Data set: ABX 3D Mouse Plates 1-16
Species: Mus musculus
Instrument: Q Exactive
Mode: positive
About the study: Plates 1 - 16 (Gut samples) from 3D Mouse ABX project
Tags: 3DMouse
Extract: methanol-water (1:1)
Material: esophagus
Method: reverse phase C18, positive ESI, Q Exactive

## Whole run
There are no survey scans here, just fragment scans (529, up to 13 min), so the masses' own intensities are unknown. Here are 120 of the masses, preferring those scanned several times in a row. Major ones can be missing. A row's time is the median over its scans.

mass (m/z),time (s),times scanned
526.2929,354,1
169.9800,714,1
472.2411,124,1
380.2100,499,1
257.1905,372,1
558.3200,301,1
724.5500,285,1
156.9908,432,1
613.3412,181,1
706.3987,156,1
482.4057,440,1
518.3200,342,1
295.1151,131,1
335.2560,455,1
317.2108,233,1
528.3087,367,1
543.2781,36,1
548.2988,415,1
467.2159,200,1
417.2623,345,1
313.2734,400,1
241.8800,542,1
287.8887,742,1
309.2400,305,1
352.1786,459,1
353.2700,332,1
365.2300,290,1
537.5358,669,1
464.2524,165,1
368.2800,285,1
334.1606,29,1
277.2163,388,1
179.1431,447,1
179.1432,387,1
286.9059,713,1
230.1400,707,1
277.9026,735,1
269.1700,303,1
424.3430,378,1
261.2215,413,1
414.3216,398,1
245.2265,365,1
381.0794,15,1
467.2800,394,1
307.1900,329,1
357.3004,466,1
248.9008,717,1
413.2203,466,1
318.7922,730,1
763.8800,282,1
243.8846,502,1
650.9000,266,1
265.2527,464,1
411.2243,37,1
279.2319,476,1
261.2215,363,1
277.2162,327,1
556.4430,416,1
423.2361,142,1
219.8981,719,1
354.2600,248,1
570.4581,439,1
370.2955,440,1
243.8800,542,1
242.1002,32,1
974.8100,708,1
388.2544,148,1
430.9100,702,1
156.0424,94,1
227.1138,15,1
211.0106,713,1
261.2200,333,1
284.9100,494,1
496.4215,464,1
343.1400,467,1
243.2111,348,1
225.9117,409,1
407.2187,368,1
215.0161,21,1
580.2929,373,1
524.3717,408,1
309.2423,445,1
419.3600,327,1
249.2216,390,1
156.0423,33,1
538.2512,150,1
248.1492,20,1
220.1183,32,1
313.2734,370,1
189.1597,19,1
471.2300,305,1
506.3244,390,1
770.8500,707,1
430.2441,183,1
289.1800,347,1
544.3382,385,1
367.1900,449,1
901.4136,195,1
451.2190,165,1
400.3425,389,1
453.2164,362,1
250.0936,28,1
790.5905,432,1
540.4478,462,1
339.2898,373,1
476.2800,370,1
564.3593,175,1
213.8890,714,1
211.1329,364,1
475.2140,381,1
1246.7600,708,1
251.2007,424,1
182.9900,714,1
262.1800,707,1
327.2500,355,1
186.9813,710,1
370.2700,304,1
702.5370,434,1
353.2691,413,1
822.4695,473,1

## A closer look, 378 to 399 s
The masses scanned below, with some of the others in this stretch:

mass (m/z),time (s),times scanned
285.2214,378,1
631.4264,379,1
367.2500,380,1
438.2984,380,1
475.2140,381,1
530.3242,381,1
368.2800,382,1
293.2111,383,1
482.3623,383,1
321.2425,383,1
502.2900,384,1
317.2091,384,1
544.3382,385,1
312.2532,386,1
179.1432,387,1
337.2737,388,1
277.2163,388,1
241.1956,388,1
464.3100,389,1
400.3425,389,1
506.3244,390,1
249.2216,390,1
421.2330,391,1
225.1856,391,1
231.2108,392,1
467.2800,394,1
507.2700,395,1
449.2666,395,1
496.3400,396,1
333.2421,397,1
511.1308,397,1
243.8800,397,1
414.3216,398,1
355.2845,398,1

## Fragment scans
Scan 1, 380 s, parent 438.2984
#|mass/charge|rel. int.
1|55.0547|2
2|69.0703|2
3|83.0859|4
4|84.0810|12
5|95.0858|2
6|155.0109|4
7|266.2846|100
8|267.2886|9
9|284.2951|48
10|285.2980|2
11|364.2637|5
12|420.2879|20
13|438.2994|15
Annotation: LPE O-16:1, C21H44NO6P, [M+H]+ (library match).
Annotated peaks: 438.2994 C21H45NO6P+ (precursor) | 420.2879 C21H43NO5P+ | 284.2951 C18H38NO+ | 266.2846 C18H36N+ | 155.0109 C3H8O5P+ | 95.0858 C7H11+ | 84.0810 C5H10N+ | 83.0859 C6H11+

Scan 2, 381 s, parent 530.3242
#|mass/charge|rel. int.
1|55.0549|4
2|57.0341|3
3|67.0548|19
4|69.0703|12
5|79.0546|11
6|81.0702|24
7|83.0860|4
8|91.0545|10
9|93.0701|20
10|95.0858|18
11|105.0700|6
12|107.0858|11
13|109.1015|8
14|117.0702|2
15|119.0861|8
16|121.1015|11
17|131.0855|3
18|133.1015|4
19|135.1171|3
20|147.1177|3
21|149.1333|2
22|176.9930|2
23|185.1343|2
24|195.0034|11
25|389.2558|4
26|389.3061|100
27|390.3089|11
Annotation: LPE 22:4, C27H48NO7P, [M+H]+; lysophosphatidylethanolamine by its class-specific fragments.
Annotated peaks: 389.3061 C25H41O3+ | 133.1015 C10H13+ | 121.1015 C9H13+ | 119.0861 C9H11+ | 109.1015 C8H13+ | 107.0858 C8H11+ | 105.0700 C8H9+ | 95.0858 C7H11+ | 93.0701 C7H9+ | 91.0545 C7H7+ | 81.0702 C6H9+ | 79.0546 C6H7+ | 69.0703 C5H9+ | 67.0548 C5H7+

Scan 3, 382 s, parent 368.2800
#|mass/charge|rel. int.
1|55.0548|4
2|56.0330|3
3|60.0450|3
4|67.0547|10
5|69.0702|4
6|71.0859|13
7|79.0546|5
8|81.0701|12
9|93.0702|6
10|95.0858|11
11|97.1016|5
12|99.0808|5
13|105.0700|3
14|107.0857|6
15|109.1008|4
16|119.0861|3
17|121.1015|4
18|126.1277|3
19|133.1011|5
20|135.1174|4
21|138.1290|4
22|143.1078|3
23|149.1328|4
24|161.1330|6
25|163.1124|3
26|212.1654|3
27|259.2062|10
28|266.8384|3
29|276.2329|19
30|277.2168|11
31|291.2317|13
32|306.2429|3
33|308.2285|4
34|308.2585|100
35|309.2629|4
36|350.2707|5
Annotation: The ion is C21H38NO4+.
Annotated peaks: 350.2707 C21H36NO3+ | 308.2585 C19H34NO2+ | 291.2317 C19H31O2+ | 277.2168 C18H29O2+ | 276.2329 C18H30NO+ | 259.2062 C18H27O+ | 161.1330 C12H17+ | 149.1328 C11H17+ | 135.1174 C10H15+ | 133.1011 C10H13+ | 107.0857 C8H11+ | 99.0808 C6H11O+ | 97.1016 C7H13+ | 95.0858 C7H11+ | 93.0702 C7H9+ | 81.0701 C6H9+ | 79.0546 C6H7+ | 71.0859 C5H11+ | 69.0702 C5H9+ | 67.0547 C5H7+ | 55.0548 C4H7+

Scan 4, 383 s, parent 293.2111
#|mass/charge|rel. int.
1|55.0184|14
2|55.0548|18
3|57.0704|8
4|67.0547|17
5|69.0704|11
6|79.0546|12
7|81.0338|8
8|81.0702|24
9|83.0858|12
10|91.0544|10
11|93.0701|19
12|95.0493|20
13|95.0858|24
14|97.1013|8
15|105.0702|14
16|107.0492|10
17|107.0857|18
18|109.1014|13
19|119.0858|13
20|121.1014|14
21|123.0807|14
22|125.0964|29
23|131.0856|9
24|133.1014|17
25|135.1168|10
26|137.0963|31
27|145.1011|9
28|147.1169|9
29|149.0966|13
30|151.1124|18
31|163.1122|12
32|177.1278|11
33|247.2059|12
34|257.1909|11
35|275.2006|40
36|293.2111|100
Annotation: The ion is C18H29O3+.
Annotated peaks: 293.2111 C18H29O3+ (precursor) | 275.2006 C18H27O2+ | 257.1909 C18H25O+ | 247.2059 C17H27O+ | 177.1278 C12H17O+ | 163.1122 C11H15O+ | 151.1124 C10H15O+ | 149.0966 C10H13O+ | 147.1169 C11H15+ | 145.1011 C11H13+ | 137.0963 C9H13O+ | 135.1168 C10H15+ | 133.1014 C10H13+ | 131.0856 C10H11+ | 125.0964 C8H13O+ | 123.0807 C8H11O+ | 121.1014 C9H13+ | 119.0858 C9H11+ | 109.1014 C8H13+ | 107.0857 C8H11+ | 107.0492 C7H7O+ | 105.0702 C8H9+ | 97.1013 C7H13+ | 95.0858 C7H11+ | 95.0493 C6H7O+ | 93.0701 C7H9+ | 91.0544 C7H7+ | 83.0858 C6H11+ | 81.0702 C6H9+ | 81.0338 C5H5O+ | 79.0546 C6H7+ | 69.0704 C5H9+ | 67.0547 C5H7+ | 57.0704 C4H9+ | 55.0548 C4H7+ | 55.0184 C3H3O+

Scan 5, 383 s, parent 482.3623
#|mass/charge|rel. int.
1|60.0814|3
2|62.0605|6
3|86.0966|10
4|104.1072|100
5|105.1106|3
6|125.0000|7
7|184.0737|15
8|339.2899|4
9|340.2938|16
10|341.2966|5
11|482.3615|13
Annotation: LPC O-16:0, C24H52NO6P, [M+H]+ (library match).
Annotated peaks: 482.3615 C24H53NO6P+ (precursor) | 184.0737 C5H15NO4P+ | 125.0000 C2H6O4P+ | 104.1072 C5H14NO+ | 86.0966 C5H12N+ | 60.0814 C3H10N+

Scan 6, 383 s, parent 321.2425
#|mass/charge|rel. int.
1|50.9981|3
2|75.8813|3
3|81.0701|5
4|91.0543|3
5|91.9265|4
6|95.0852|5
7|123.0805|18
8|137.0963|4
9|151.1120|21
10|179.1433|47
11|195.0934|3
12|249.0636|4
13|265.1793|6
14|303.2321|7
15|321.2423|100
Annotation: The ion is C20H33O3+.
Annotated peaks: 321.2423 C20H33O3+ (precursor) | 303.2321 C20H31O2+ | 265.1793 C16H25O3+ | 179.1433 C12H19O+ | 151.1120 C10H15O+ | 137.0963 C9H13O+ | 123.0805 C8H11O+ | 95.0852 C7H11+ | 91.0543 C7H7+ | 81.0701 C6H9+

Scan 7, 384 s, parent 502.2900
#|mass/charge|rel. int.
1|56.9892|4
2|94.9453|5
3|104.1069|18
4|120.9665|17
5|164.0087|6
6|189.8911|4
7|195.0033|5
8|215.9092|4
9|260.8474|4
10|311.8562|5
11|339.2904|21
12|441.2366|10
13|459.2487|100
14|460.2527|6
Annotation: C23H46NO7P, [M+Na]+: LPE 18:1 or an isomer (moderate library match).
Annotated peaks: 459.2487 C21H41NaO7P+ | 441.2366 C21H39NaO6P+ | 339.2904 C21H39O3+ | 195.0033 C3H9NaO6P+ | 164.0087 C2H8NNaO4P+

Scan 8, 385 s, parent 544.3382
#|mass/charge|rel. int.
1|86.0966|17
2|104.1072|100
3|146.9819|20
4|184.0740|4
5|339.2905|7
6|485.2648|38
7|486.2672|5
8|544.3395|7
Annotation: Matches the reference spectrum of LPC 18:1: C26H52NO7P, ion [M+Na]+.
Annotated peaks: 544.3395 C26H52NNaO7P+ (precursor) | 485.2648 C23H43NaO7P+ | 339.2905 C21H39O3+ | 146.9819 C2H5NaO4P+ | 104.1072 C5H14NO+ | 86.0966 C5H12N+

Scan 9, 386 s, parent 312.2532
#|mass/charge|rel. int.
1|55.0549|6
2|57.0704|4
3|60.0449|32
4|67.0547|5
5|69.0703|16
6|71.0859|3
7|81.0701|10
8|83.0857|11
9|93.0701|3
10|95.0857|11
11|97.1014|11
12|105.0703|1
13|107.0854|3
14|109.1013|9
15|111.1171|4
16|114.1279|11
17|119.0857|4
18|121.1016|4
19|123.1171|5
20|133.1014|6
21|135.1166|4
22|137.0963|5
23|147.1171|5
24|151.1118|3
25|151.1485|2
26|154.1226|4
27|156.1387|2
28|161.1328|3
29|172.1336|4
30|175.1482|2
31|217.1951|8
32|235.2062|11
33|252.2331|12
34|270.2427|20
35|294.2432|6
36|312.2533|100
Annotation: The ion is C18H34NO3+.
Annotated peaks: 312.2533 C18H34NO3+ (precursor) | 294.2432 C18H32NO2+ | 270.2427 C16H32NO2+ | 252.2331 C16H30NO+ | 235.2062 C16H27O+ | 217.1951 C16H25+ | 172.1336 C9H18NO2+ | 161.1328 C12H17+ | 156.1387 C9H18NO+ | 154.1226 C9H16NO+ | 151.1485 C11H19+ | 151.1118 C10H15O+ | 147.1171 C11H15+ | 137.0963 C9H13O+ | 135.1166 C10H15+ | 133.1014 C10H13+ | 123.1171 C9H15+ | 121.1016 C9H13+ | 119.0857 C9H11+ | 114.1279 C7H16N+ | 111.1171 C8H15+ | 109.1013 C8H13+ | 107.0854 C8H11+ | 105.0703 C8H9+ | 97.1014 C7H13+ | 95.0857 C7H11+ | 93.0701 C7H9+ | 83.0857 C6H11+ | 81.0701 C6H9+ | 71.0859 C5H11+ | 69.0703 C5H9+ | 67.0547 C5H7+ | 60.0449 C2H6NO+ | 57.0704 C4H9+ | 55.0549 C4H7+

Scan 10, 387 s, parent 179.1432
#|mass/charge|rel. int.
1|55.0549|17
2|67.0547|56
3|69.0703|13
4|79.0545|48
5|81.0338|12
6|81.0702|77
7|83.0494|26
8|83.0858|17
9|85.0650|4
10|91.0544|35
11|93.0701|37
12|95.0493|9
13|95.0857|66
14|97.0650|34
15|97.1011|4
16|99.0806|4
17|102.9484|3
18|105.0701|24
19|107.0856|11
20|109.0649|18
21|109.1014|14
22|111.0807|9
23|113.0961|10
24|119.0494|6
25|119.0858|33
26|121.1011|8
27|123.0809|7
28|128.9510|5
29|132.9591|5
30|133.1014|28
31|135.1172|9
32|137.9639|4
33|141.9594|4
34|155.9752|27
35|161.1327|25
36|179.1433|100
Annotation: The ion is C12H19O+.
Annotated peaks: 179.1433 C12H19O+ (precursor) | 161.1327 C12H17+ | 135.1172 C10H15+ | 133.1014 C10H13+ | 123.0809 C8H11O+ | 121.1011 C9H13+ | 119.0858 C9H11+ | 113.0961 C7H13O+ | 111.0807 C7H11O+ | 109.1014 C8H13+ | 109.0649 C7H9O+ | 107.0856 C8H11+ | 105.0701 C8H9+ | 99.0806 C6H11O+ | 97.1011 C7H13+ | 97.0650 C6H9O+ | 95.0857 C7H11+ | 95.0493 C6H7O+ | 93.0701 C7H9+ | 91.0544 C7H7+ | 85.0650 C5H9O+ | 83.0858 C6H11+ | 83.0494 C5H7O+ | 81.0702 C6H9+ | 81.0338 C5H5O+ | 79.0545 C6H7+ | 69.0703 C5H9+ | 67.0547 C5H7+ | 55.0549 C4H7+

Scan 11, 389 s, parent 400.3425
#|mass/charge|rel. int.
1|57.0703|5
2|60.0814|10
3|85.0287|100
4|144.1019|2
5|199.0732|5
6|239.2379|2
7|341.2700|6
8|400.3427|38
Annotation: The ion is C23H46NO4+.
Annotated peaks: 400.3427 C23H46NO4+ (precursor) | 341.2700 C20H37O4+ | 85.0287 C4H5O2+ | 60.0814 C3H10N+ | 57.0703 C4H9+

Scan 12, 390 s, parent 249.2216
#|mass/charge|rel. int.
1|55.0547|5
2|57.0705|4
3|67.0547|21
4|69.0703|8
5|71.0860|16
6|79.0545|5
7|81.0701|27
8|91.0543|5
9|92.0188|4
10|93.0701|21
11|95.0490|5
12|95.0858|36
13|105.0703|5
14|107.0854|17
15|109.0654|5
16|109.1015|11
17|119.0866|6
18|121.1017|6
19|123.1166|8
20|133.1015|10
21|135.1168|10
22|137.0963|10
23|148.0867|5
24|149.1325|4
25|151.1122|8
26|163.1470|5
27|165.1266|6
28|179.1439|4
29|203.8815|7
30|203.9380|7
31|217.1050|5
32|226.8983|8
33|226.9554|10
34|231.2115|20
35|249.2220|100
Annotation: The ion is C17H29O+.
Annotated peaks: 249.2220 C17H29O+ (precursor) | 231.2115 C17H27+ | 179.1439 C12H19O+ | 151.1122 C10H15O+ | 149.1325 C11H17+ | 137.0963 C9H13O+ | 135.1168 C10H15+ | 133.1015 C10H13+ | 123.1166 C9H15+ | 121.1017 C9H13+ | 119.0866 C9H11+ | 109.1015 C8H13+ | 109.0654 C7H9O+ | 107.0854 C8H11+ | 105.0703 C8H9+ | 95.0858 C7H11+ | 95.0490 C6H7O+ | 93.0701 C7H9+ | 91.0543 C7H7+ | 81.0701 C6H9+ | 79.0545 C6H7+ | 71.0860 C5H11+ | 69.0703 C5H9+ | 67.0547 C5H7+ | 57.0705 C4H9+ | 55.0547 C4H7+

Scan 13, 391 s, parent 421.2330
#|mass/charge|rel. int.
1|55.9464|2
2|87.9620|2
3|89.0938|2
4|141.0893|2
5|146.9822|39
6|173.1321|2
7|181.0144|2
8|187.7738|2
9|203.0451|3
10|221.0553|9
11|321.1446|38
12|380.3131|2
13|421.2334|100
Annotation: Ion C18H39NaO7P+, likely [M+Na]+ of C18H39O7P; structure open. Class: Organic phosphoric acids and derivatives.
Structure candidates for C18H39O7P [M+Na]+, most likely first: Tri(butoxyethyl)phosphate, CCCCOCCOP(=O)(OCCOCCCC)OCCOCCCC (0.17) | other (0.83)
Annotated peaks: 421.2334 C18H39NaO7P+ (precursor) | 321.1446 C12H27NaO6P+ | 221.0553 C6H15NaO5P+ | 203.0451 C6H13NaO4P+ | 173.1321 C13H17+ | 146.9822 C2H5NaO4P+ | 141.0893 C6H14NaO2+

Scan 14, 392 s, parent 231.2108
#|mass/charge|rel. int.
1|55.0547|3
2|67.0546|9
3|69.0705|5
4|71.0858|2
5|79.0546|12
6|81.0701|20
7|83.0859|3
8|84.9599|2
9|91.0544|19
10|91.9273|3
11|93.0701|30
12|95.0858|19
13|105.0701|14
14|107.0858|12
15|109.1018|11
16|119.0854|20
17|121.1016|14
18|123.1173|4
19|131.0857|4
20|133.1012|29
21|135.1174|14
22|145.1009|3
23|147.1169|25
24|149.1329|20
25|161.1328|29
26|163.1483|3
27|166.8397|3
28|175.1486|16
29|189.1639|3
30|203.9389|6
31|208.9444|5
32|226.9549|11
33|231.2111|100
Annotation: The ion is C17H27+.
Annotated peaks: 231.2111 C17H27+ (precursor) | 189.1639 C14H21+ | 175.1486 C13H19+ | 163.1483 C12H19+ | 161.1328 C12H17+ | 149.1329 C11H17+ | 147.1169 C11H15+ | 145.1009 C11H13+ | 135.1174 C10H15+ | 133.1012 C10H13+ | 131.0857 C10H11+ | 123.1173 C9H15+ | 121.1016 C9H13+ | 119.0854 C9H11+ | 109.1018 C8H13+ | 107.0858 C8H11+ | 105.0701 C8H9+ | 95.0858 C7H11+ | 93.0701 C7H9+ | 91.0544 C7H7+ | 83.0859 C6H11+ | 81.0701 C6H9+ | 79.0546 C6H7+ | 71.0858 C5H11+ | 69.0705 C5H9+ | 67.0546 C5H7+ | 55.0547 C4H7+

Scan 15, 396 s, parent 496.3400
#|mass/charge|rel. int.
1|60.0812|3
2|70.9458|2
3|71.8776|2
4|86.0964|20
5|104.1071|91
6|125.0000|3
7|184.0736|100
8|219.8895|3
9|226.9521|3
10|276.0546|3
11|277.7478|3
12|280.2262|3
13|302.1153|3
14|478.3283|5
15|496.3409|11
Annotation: [M+H]+ of LPC 16:0, C24H50NO7P (rule-based lipid annotation). The spectrum gives chain length, not branching or attachment site.
Annotated peaks: 496.3409 C24H51NO7P+ (precursor) | 478.3283 C24H49NO6P+ | 184.0736 C5H15NO4P+ | 104.1071 C5H14NO+ | 86.0964 C5H12N+

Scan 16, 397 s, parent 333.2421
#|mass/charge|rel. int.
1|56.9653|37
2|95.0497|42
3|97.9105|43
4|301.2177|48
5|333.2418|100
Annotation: The ion is C21H33O3+.
Structure candidates for C21H32O3 [M+H]+, most likely first: CCCCCC=CCC1C=CC(=O)C1C=CCCCCC(=O)OC (0.12) | COC(=O)C1CCC2C3CCC4CC(=O)CCC4(C)C3CCC12C (0.03) | other (0.85)
Annotated peaks: 333.2418 C21H33O3+ (precursor) | 301.2177 C20H29O2+ | 95.0497 C6H7O+

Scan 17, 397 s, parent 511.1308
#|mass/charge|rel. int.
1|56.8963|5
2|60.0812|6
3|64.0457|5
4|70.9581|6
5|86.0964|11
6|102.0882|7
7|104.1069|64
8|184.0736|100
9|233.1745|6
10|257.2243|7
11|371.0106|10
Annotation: Low-mass fragments fit 104.1069 C5H14NO+, 86.0964 C5H12N+, 60.0812 C3H10N+. Possible markers: 104.1069 (choline). Candidate ion formulas, none certain: C20H23N4O12+, score 0.39.

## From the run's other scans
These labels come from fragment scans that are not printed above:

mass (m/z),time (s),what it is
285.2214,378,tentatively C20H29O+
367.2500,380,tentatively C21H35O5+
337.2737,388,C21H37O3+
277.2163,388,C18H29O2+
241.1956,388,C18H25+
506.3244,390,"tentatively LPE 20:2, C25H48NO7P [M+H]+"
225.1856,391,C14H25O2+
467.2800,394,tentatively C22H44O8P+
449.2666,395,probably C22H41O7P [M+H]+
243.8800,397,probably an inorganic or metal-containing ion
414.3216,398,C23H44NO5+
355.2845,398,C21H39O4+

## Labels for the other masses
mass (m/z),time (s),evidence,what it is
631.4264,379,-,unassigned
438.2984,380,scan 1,"putatively LPE O-16:1, C21H44NO6P [M+H]+"
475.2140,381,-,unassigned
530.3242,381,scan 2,"LPE 22:4, C27H48NO7P [M+H]+"
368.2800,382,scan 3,C21H38NO4+
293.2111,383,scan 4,C18H29O3+
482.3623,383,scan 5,"putatively LPC O-16:0, C24H52NO6P [M+H]+"
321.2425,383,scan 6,C20H33O3+
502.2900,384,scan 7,"tentatively LPE 18:1 or an isomer, C23H46NO7P [M+Na]+"
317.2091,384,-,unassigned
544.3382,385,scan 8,"putatively LPC 18:1, C26H52NO7P [M+Na]+"
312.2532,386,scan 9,C18H34NO3+
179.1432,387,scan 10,C12H19O+
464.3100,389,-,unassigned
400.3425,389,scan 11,C23H46NO4+
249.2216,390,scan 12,C17H29O+
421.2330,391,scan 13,probably C18H39O7P [M+Na]+
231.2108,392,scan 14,C17H27+
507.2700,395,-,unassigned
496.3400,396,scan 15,"LPC 16:0, C24H50NO7P [M+H]+"
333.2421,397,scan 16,C21H33O3+
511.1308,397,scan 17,unassigned